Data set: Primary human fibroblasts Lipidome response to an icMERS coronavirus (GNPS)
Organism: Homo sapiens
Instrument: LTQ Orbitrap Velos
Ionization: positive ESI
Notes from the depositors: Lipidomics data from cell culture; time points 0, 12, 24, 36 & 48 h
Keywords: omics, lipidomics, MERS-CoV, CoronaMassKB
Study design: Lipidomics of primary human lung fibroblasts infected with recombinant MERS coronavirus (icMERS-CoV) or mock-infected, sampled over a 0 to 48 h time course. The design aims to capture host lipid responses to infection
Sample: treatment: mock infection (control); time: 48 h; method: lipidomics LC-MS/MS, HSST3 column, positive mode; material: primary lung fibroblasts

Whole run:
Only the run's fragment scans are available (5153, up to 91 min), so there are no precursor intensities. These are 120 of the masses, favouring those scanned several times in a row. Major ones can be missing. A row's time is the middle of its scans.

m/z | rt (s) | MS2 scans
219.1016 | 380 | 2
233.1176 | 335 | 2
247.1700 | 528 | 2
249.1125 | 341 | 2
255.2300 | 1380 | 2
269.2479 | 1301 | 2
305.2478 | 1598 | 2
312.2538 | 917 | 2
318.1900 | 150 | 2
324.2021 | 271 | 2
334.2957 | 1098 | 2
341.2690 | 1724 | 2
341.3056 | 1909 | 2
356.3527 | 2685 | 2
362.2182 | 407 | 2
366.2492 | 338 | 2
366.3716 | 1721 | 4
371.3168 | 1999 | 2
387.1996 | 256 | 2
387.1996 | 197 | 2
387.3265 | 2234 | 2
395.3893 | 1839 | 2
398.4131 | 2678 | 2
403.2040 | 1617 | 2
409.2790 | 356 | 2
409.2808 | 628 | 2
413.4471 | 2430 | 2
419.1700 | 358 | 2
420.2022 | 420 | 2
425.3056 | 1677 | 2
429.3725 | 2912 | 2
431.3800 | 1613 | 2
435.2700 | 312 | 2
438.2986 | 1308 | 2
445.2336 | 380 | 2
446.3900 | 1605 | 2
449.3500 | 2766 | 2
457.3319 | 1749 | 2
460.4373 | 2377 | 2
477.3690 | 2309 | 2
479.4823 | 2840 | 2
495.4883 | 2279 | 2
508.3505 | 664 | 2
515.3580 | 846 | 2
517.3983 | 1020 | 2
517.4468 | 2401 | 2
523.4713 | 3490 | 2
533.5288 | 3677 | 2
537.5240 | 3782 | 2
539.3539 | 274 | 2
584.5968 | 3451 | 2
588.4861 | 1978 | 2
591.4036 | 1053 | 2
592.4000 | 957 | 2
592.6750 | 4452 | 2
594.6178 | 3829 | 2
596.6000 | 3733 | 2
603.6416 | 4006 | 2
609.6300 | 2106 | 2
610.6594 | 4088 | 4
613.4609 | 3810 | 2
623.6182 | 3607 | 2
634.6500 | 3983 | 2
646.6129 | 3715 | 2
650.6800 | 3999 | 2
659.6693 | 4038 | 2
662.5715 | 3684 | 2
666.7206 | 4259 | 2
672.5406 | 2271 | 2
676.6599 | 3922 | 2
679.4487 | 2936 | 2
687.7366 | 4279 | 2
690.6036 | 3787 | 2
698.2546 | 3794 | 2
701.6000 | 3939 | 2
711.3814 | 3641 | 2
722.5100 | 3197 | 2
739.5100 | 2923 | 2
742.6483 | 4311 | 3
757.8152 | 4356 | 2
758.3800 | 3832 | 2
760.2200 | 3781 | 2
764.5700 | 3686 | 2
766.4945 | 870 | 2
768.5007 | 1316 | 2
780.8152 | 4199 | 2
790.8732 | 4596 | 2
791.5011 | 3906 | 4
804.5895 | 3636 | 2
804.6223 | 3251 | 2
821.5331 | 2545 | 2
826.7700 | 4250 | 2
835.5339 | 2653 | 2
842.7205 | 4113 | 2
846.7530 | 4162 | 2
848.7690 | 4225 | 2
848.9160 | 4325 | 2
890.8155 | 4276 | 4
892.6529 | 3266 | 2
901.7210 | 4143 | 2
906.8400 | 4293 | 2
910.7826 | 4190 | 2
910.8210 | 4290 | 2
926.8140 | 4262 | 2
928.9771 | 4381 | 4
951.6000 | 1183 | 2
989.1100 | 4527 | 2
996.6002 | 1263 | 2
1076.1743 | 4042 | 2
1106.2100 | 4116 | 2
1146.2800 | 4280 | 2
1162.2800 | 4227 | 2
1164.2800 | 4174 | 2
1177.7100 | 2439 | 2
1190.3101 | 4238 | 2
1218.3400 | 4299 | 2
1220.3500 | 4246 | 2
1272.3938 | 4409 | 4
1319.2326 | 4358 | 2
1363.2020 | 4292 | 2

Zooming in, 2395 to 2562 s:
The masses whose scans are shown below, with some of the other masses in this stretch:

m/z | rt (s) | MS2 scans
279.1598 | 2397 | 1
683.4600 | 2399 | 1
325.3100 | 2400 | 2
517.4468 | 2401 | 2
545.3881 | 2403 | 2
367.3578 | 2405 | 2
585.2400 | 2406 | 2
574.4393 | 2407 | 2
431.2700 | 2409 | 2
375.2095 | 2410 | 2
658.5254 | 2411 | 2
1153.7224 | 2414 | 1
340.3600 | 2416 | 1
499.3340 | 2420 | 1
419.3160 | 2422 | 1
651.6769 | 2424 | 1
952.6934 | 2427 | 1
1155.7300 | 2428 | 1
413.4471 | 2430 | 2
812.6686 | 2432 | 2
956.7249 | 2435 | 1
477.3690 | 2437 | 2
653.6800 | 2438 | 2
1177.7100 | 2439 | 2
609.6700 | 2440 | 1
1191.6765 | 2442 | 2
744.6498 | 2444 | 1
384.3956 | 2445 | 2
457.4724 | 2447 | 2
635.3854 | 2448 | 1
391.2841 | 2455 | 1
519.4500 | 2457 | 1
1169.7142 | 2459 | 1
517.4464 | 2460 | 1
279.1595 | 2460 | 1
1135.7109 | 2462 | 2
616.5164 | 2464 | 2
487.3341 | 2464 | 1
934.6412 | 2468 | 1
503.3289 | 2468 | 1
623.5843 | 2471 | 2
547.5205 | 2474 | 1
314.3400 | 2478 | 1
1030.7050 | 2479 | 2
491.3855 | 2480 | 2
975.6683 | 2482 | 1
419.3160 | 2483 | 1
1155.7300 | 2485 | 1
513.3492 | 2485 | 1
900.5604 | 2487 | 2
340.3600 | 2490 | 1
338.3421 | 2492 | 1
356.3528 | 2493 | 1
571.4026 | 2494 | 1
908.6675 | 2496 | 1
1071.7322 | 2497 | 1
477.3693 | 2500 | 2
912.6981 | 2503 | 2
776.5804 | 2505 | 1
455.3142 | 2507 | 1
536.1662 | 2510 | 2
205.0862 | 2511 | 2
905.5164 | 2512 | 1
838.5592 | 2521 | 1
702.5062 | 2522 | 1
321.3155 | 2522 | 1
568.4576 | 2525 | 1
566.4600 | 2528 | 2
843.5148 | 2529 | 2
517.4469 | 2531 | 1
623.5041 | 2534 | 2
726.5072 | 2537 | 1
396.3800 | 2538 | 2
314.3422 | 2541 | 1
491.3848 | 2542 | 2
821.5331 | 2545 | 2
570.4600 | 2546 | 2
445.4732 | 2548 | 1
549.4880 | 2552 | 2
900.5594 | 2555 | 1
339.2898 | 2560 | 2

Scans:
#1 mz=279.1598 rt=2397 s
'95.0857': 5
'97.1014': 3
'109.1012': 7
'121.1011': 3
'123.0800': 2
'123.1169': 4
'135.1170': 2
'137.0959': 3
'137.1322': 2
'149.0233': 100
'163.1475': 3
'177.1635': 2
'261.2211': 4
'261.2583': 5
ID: Likely formula C16H22O4 ([M+H]+, ion C16H23O4+). (p = 0.95). Class: Benzene and substituted derivatives.
Peak formulas, by exact mass:
149.0233: C8H5O3+
123.1169: C9H15+
109.1012: C8H13+
95.0857: C7H11+

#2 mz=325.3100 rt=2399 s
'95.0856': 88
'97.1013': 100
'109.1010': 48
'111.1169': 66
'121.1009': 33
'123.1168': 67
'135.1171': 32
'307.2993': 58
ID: Likely formula C21H40O2 ([M+H]+, ion C21H41O2+). (p = 0.80).
Peak formulas, by exact mass:
307.2993: C21H39O+ (H2O lost)
135.1171: C10H15+
123.1168: C9H15+
121.1009: C9H13+
111.1169: C8H15+
109.1010: C8H13+
97.1013: C7H13+
95.0856: C7H11+

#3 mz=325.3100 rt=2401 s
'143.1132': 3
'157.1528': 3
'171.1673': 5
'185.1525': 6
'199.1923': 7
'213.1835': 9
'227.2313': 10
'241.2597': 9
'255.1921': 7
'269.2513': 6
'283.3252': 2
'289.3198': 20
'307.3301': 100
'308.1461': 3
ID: Composition C21H41O2+; not identified further. A better scan would help confirm this. Much of the strong signal is not assigned to this ion.

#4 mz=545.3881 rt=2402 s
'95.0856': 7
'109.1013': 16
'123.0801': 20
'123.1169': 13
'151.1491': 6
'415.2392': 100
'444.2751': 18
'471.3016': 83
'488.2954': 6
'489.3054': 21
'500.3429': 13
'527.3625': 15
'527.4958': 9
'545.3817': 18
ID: Small ions: 151.1491 C11H19+, 123.1169 C9H15+, 109.1013 C8H13+, 95.0856 C7H11+. No formula scored well. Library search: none.

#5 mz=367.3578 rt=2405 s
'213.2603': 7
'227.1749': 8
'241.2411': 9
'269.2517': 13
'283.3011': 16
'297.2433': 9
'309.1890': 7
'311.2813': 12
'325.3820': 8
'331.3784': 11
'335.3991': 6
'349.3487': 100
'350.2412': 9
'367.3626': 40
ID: Probably FA 24:1, C24H46O2, as [M+H]+. (p = 0.78).
Peak formulas, by exact mass:
349.3487: C24H45O+ (H2O lost)
283.3011: C19H39O+ (C5H8O lost)

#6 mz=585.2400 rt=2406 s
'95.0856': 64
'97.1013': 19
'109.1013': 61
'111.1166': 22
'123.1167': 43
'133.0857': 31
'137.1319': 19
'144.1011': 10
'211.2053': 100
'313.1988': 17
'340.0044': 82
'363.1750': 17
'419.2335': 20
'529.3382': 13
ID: Small ions: 123.1167 C9H15+, 111.1166 C8H15+, 109.1013 C8H13+, 97.1013 C7H13+, 95.0856 C7H11+. No formula scored well. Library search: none.

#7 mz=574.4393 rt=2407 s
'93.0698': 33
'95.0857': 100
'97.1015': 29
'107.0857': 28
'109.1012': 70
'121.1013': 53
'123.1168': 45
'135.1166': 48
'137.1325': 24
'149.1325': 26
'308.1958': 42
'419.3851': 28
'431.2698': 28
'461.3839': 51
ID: Small ions: 149.1325 C11H17+, 137.1325 C10H17+, 135.1166 C10H15+, 123.1168 C9H15+, 121.1013 C9H13+, 109.1012 C8H13+, 107.0857 C8H11+, 97.1015 C7H13+, 95.0857 C7H11+, 93.0698 C7H9+. No formula scored well. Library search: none.

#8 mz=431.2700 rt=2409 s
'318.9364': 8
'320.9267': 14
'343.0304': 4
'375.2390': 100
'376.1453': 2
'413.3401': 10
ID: Tentative composition C28H35N2O2+. A better scan would help confirm this. Much of the strong signal is not assigned to this ion.

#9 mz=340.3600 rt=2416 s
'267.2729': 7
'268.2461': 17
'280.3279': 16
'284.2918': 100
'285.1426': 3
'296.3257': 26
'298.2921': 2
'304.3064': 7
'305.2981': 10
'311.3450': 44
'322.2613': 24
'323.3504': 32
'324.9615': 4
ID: Tentative composition C22H46NO+. A better scan would help confirm this.

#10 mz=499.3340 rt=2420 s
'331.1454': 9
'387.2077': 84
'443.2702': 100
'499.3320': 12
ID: Neutral losses: C4H8 to 443.2702. Ranked ion formulas (unconfirmed): C30H47N2O2S+, score 0.18. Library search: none.

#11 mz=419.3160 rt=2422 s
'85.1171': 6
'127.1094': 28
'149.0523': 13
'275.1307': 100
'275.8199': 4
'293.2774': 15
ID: Composition C26H43O4+; not identified further. A better scan would help confirm this. Much of the strong signal is not assigned to this ion.

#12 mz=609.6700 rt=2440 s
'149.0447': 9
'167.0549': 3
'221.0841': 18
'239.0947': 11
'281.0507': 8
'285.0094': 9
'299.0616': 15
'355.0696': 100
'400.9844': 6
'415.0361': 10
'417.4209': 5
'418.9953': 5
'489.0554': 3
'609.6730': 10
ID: Reads as siloxane background ion. (p = 0.95)

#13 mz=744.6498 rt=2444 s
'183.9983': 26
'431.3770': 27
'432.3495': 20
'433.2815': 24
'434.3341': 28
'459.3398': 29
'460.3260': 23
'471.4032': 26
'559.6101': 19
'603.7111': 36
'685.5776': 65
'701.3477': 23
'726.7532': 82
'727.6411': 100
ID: Tentative composition C47H86NO5+.

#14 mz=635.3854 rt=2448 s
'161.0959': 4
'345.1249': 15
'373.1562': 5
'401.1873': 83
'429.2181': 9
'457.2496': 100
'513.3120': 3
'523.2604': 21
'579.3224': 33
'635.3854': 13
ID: Neutral losses: C4H8 to 579.3224. Ranked ion formulas (unconfirmed): C39H56O5P+, score 0.16. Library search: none.

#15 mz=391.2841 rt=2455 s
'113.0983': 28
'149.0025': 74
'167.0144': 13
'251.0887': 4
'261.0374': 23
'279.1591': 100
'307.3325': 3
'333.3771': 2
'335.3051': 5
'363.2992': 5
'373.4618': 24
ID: Tentative composition C24H39O4+. A better scan would help confirm this. Much of the strong signal is not assigned to this ion.

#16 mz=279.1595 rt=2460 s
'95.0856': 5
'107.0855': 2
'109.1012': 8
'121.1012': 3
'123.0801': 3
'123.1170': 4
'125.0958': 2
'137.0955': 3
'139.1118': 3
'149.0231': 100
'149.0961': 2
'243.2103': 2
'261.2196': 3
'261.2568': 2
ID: Likely formula C16H22O4 ([M+H]+, ion C16H23O4+). (p = 0.95). Class: Benzene and substituted derivatives.
Peak formulas, by exact mass:
149.0231: C8H5O3+
123.1170: C9H15+
109.1012: C8H13+
95.0856: C7H11+

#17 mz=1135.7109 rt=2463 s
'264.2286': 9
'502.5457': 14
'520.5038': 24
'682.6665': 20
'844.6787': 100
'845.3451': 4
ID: Likely formula C57H104N2O21 ([M+H-H2O]+, ion C57H103N2O20+). A better scan would help confirm this. (p = 0.75).
Peak formulas, by exact mass:
844.6787: C55H90NO5+
682.6665: C43H88NO4+
Ranked candidates for C57H104N2O21 [M+H-H2O]+:
0.21 GM3 d18:1/16:0, CCCCCCCCCCCCCC=CC(O)C(COC1OC(CO)C(OC2OC(CO)C(O)C(OC3(C(=O)O)CC(O)C(NC(C)=O)C(C(O)C(O)CO)O3)C2O)C(O)C1O)NC(=O)CCCCCCCCCCCCCCC
0.79 something else

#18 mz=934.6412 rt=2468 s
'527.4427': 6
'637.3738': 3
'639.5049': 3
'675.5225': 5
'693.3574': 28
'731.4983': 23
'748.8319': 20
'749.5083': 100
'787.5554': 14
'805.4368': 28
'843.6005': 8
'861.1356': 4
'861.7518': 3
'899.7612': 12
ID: Tentative composition C56H88NO10+. A better scan would help confirm this. (p = 0.80).
Peak formulas, by exact mass:
843.6005: C50H83O10+ (C6H5N lost)
787.5554: C50H75O7+
749.5083: C42H71NO10+•
731.4983: C42H69NO9+•
527.4427: C35H59O3+

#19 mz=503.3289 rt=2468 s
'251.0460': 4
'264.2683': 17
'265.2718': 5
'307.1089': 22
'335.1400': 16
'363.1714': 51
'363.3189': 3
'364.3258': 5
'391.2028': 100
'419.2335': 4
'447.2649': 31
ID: Tentatively bis(2,4-ditert-butylphenyl) ethyl phosphate, CCOP(=O)(Oc1ccc(C(C)(C)C)cc1C(C)(C)C)Oc1ccc(C(C)(C)C)cc1C(C)(C)C or a related isomer (C30H47O4P, [M+H]+). (p = 0.51). Class: Organic phosphoric acids and derivatives.
Peak formulas, by exact mass:
447.2649: C26H40O4P+ (C4H8 lost)
391.2028: C22H32O4P+
363.1714: C20H28O4P+
335.1400: C18H24O4P+
307.1089: C16H20O4P+
Ranked candidates for C30H47O4P [M+H]+:
0.47 bis(2,4-ditert-butylphenyl) ethyl phosphate, CCOP(=O)(Oc1ccc(C(C)(C)C)cc1C(C)(C)C)Oc1ccc(C(C)(C)C)cc1C(C)(C)C
0.53 something else

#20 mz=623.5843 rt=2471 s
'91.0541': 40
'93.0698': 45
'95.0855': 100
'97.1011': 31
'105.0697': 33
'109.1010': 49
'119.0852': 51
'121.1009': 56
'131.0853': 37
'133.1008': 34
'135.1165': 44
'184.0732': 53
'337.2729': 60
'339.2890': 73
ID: Small ions: 135.1165 C10H15+, 133.1008 C10H13+, 131.0853 C10H11+, 121.1009 C9H13+, 119.0852 C9H11+, 109.1010 C8H13+, 105.0697 C8H9+, 97.1011 C7H13+, 95.0855 C7H11+, 93.0698 C7H9+, 91.0541 C7H7+. Commonly read as 91.0541 (benzyl or tropylium), though other structures fit. No formula scored well. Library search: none.

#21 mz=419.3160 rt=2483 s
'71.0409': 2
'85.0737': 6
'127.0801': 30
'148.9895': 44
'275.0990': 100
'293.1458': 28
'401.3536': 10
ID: Composition C26H43O4+; not identified further. A better scan would help confirm this. Much of the strong signal is not assigned to this ion.

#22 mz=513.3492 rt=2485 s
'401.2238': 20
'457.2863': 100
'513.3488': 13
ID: Tentative composition C32H50O3P+. (p = 0.72).
Peak formulas, by exact mass:
513.3488: C32H50O3P+ (precursor)
457.2863: C28H42O3P+ (C4H8 lost)
401.2238: C24H34O3P+
Ranked candidates for C32H49O3P [M+H]+:
0.12 CC(C)COp1oc2c(C(C)(C)C)cc(C(C)(C)C)cc2c2cc(C(C)(C)C)cc(C(C)(C)C)c2o1
0.08 CCCCOp1oc2c(C(C)(C)C)cc(C(C)(C)C)cc2c2cc(C(C)(C)C)cc(C(C)(C)C)c2o1 (in silico)
0.04 CC(C)COp1oc2c(CC(C)C)cc(CC(C)C)cc2c2cc(CC(C)C)cc(CC(C)C)c2o1
0.76 something else

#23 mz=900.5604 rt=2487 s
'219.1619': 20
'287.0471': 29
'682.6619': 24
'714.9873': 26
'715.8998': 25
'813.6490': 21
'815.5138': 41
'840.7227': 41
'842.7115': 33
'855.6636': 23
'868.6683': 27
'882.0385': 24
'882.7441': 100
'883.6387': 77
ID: Tentative composition C47H83NO13P+. This ion alone may not settle the call.

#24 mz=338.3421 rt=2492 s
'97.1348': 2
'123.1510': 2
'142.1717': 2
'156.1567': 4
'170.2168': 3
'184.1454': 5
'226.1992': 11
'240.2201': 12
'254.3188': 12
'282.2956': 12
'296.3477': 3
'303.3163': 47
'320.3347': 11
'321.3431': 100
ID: Composition C22H44NO+; not identified further. A better scan would help confirm this.

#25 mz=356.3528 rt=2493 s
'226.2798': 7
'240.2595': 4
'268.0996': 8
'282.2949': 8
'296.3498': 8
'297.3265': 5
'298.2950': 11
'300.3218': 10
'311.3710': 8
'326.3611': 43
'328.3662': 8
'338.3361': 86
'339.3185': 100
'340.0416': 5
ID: Composition C22H46NO2+; not identified further.

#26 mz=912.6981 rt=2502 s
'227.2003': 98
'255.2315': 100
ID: Likely formula C48H94O14 ([M+NH4]+, ion C48H98NO14+). (p = 0.88). Class: Glycerolipids.
Peak formulas, by exact mass:
255.2315: C16H31O2+
227.2003: C14H27O2+
Ranked candidates for C48H94O14 [M+NH4]+:
0.23 CCCCCCCCCCCCCC(=O)OCCOCCOCCOCCOCCOCCOCCOCCOCCOCCOCCOC(=O)CCCCCCCCCCC (in silico)
0.77 something else

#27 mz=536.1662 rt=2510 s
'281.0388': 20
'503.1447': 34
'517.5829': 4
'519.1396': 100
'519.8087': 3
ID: Reads as siloxane background ion. A better scan would help confirm this. (p = 0.93)

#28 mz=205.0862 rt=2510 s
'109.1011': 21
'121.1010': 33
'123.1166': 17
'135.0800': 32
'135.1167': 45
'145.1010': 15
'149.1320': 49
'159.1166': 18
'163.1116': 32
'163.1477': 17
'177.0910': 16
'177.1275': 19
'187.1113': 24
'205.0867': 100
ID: Composition C12H13O3+; not identified further. A better scan would help confirm this.

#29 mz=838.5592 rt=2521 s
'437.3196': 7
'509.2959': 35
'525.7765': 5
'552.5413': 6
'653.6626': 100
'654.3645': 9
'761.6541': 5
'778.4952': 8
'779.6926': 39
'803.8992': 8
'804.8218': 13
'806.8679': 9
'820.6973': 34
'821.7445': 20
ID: Composition C46H81NO10P+; not identified further. A better scan would help confirm this. Much of the strong signal is not assigned to this ion.

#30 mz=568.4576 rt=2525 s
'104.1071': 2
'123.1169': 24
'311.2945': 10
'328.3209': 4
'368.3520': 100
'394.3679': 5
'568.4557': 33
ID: Likely formula C33H61NO6 ([M+H]+, ion C33H62NO6+). (p = 0.82).
Peak formulas, by exact mass:
568.4557: C33H62NO6+ (precursor)
394.3679: C25H48NO2+
368.3520: C23H46NO2+
328.3209: C20H42NO2+
311.2945: C20H39O2+
123.1169: C9H15+
Ranked candidates for C33H61NO6 [M+H]+:
0.21 CCCCCCCCCCCCCCCCCC(=O)OCCN1C(C)(C)CC(OC(=O)CCC(=O)O)CC1(C)C (in silico)
0.79 something else

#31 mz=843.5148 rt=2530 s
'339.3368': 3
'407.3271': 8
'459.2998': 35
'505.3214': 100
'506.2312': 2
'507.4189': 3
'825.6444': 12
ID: Tentative composition C46H77NaO10P+.

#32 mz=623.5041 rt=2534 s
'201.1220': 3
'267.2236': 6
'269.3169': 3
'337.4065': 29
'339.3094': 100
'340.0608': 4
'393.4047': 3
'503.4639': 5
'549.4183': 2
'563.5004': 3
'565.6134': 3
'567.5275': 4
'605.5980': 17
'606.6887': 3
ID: Composition C41H67O4+; not identified further. A better scan would help confirm this. Much of the strong signal is not assigned to this ion.

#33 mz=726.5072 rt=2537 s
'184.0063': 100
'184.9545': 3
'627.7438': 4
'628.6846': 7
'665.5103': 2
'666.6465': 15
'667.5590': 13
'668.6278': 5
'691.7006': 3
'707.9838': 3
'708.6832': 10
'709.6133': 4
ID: Tentative composition C40H73NO8P+. A better scan would help confirm this. (p = 0.74)

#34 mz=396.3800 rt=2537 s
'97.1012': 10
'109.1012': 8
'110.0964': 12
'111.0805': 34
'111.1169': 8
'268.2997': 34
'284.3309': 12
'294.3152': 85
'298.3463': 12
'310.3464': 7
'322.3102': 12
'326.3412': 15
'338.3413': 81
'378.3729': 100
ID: Small ions: 111.1169 C8H15+, 110.0964 C7H12N+, 109.1012 C8H13+, 97.1012 C7H13+. No formula scored well. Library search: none.

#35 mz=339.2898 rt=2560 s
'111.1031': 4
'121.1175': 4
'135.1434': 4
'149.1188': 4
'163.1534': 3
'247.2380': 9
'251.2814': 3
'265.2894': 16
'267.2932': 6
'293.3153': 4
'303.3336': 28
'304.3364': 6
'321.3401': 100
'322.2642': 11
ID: Composition C21H39O3+; not identified further. A better scan would help confirm this.

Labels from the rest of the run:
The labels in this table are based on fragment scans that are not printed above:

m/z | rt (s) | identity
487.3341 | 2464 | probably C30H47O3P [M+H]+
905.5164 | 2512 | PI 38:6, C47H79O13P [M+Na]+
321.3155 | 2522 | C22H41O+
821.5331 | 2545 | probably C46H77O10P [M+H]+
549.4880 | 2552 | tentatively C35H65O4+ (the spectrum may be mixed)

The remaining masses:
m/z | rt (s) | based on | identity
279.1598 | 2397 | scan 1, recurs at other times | probably C16H22O4 [M+H]+ (perhaps background, or a peak's tail)
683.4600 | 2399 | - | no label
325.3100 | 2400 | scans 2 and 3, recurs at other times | probably C21H40O2 [M+H]+ (perhaps background, or a peak's tail)
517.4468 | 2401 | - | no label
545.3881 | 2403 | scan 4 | no label
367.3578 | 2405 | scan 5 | likely FA 24:1, C24H46O2 [M+H]+
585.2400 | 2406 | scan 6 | no label
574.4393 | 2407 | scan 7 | no label
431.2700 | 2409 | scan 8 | tentatively C28H35N2O2+ (the spectrum may be mixed)
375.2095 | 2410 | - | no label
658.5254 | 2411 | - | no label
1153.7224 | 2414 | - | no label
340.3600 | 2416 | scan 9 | tentatively C22H46NO+
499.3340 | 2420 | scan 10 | no label
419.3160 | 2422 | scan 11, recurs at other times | probably C26H43O4+ (the spectrum may be mixed) (perhaps background, or a peak's tail)
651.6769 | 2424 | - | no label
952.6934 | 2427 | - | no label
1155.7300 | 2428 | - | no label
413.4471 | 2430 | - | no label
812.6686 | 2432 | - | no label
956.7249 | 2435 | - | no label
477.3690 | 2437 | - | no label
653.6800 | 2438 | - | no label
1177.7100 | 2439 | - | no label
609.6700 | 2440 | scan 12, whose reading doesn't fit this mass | no label
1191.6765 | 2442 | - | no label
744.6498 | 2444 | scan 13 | tentatively C47H86NO5+
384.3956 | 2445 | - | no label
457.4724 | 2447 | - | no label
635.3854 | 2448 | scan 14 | no label
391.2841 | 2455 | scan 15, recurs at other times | tentatively C24H39O4+ (the spectrum may be mixed) (perhaps background, or a peak's tail)
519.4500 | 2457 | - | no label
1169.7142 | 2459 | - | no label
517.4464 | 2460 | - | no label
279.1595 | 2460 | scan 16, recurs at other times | probably C16H22O4 [M+H]+ (perhaps background, or a peak's tail)
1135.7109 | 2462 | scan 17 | probably C57H104N2O21 [M+H-H2O]+
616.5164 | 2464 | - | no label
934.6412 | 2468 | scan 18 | tentatively C56H88NO10+
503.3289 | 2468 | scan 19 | tentatively bis(2,4-ditert-butylphenyl) ethyl phosphate or an isomer, C30H47O4P [M+H]+, usually a lab contaminant
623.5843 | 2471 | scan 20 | no label
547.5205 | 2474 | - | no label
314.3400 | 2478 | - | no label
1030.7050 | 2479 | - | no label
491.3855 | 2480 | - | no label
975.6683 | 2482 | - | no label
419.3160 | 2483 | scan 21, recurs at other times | probably C26H43O4+ (the spectrum may be mixed) (perhaps background, or a peak's tail)
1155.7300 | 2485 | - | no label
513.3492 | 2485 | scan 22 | tentatively C32H50O3P+
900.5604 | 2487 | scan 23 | tentatively C47H83NO13P+
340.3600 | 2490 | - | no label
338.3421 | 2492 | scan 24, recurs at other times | probably C22H44NO+ (perhaps background, or a peak's tail)
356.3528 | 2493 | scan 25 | probably C22H46NO2+
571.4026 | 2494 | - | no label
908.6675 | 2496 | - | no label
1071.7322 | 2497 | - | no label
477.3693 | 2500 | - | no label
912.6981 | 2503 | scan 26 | probably C48H94O14 [M+NH4]+
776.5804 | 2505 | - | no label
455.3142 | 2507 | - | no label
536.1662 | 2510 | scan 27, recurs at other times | probably a siloxane background ion (perhaps background, or a peak's tail)
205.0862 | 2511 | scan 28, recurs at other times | probably C12H13O3+ (perhaps background, or a peak's tail)
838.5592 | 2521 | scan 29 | probably C46H81NO10P+ (the spectrum may be mixed)
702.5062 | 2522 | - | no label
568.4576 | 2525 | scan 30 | probably C33H61NO6 [M+H]+
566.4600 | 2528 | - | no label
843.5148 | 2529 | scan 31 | tentatively C46H77NaO10P+
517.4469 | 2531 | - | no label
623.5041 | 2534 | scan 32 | probably C41H67O4+ (the spectrum may be mixed)
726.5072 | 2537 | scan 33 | tentatively C40H73NO8P+
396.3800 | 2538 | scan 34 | no label
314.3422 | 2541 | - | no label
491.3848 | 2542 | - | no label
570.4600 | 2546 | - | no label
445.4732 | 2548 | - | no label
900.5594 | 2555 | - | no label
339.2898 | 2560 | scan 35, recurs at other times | probably C21H39O3+ (perhaps background, or a peak's tail)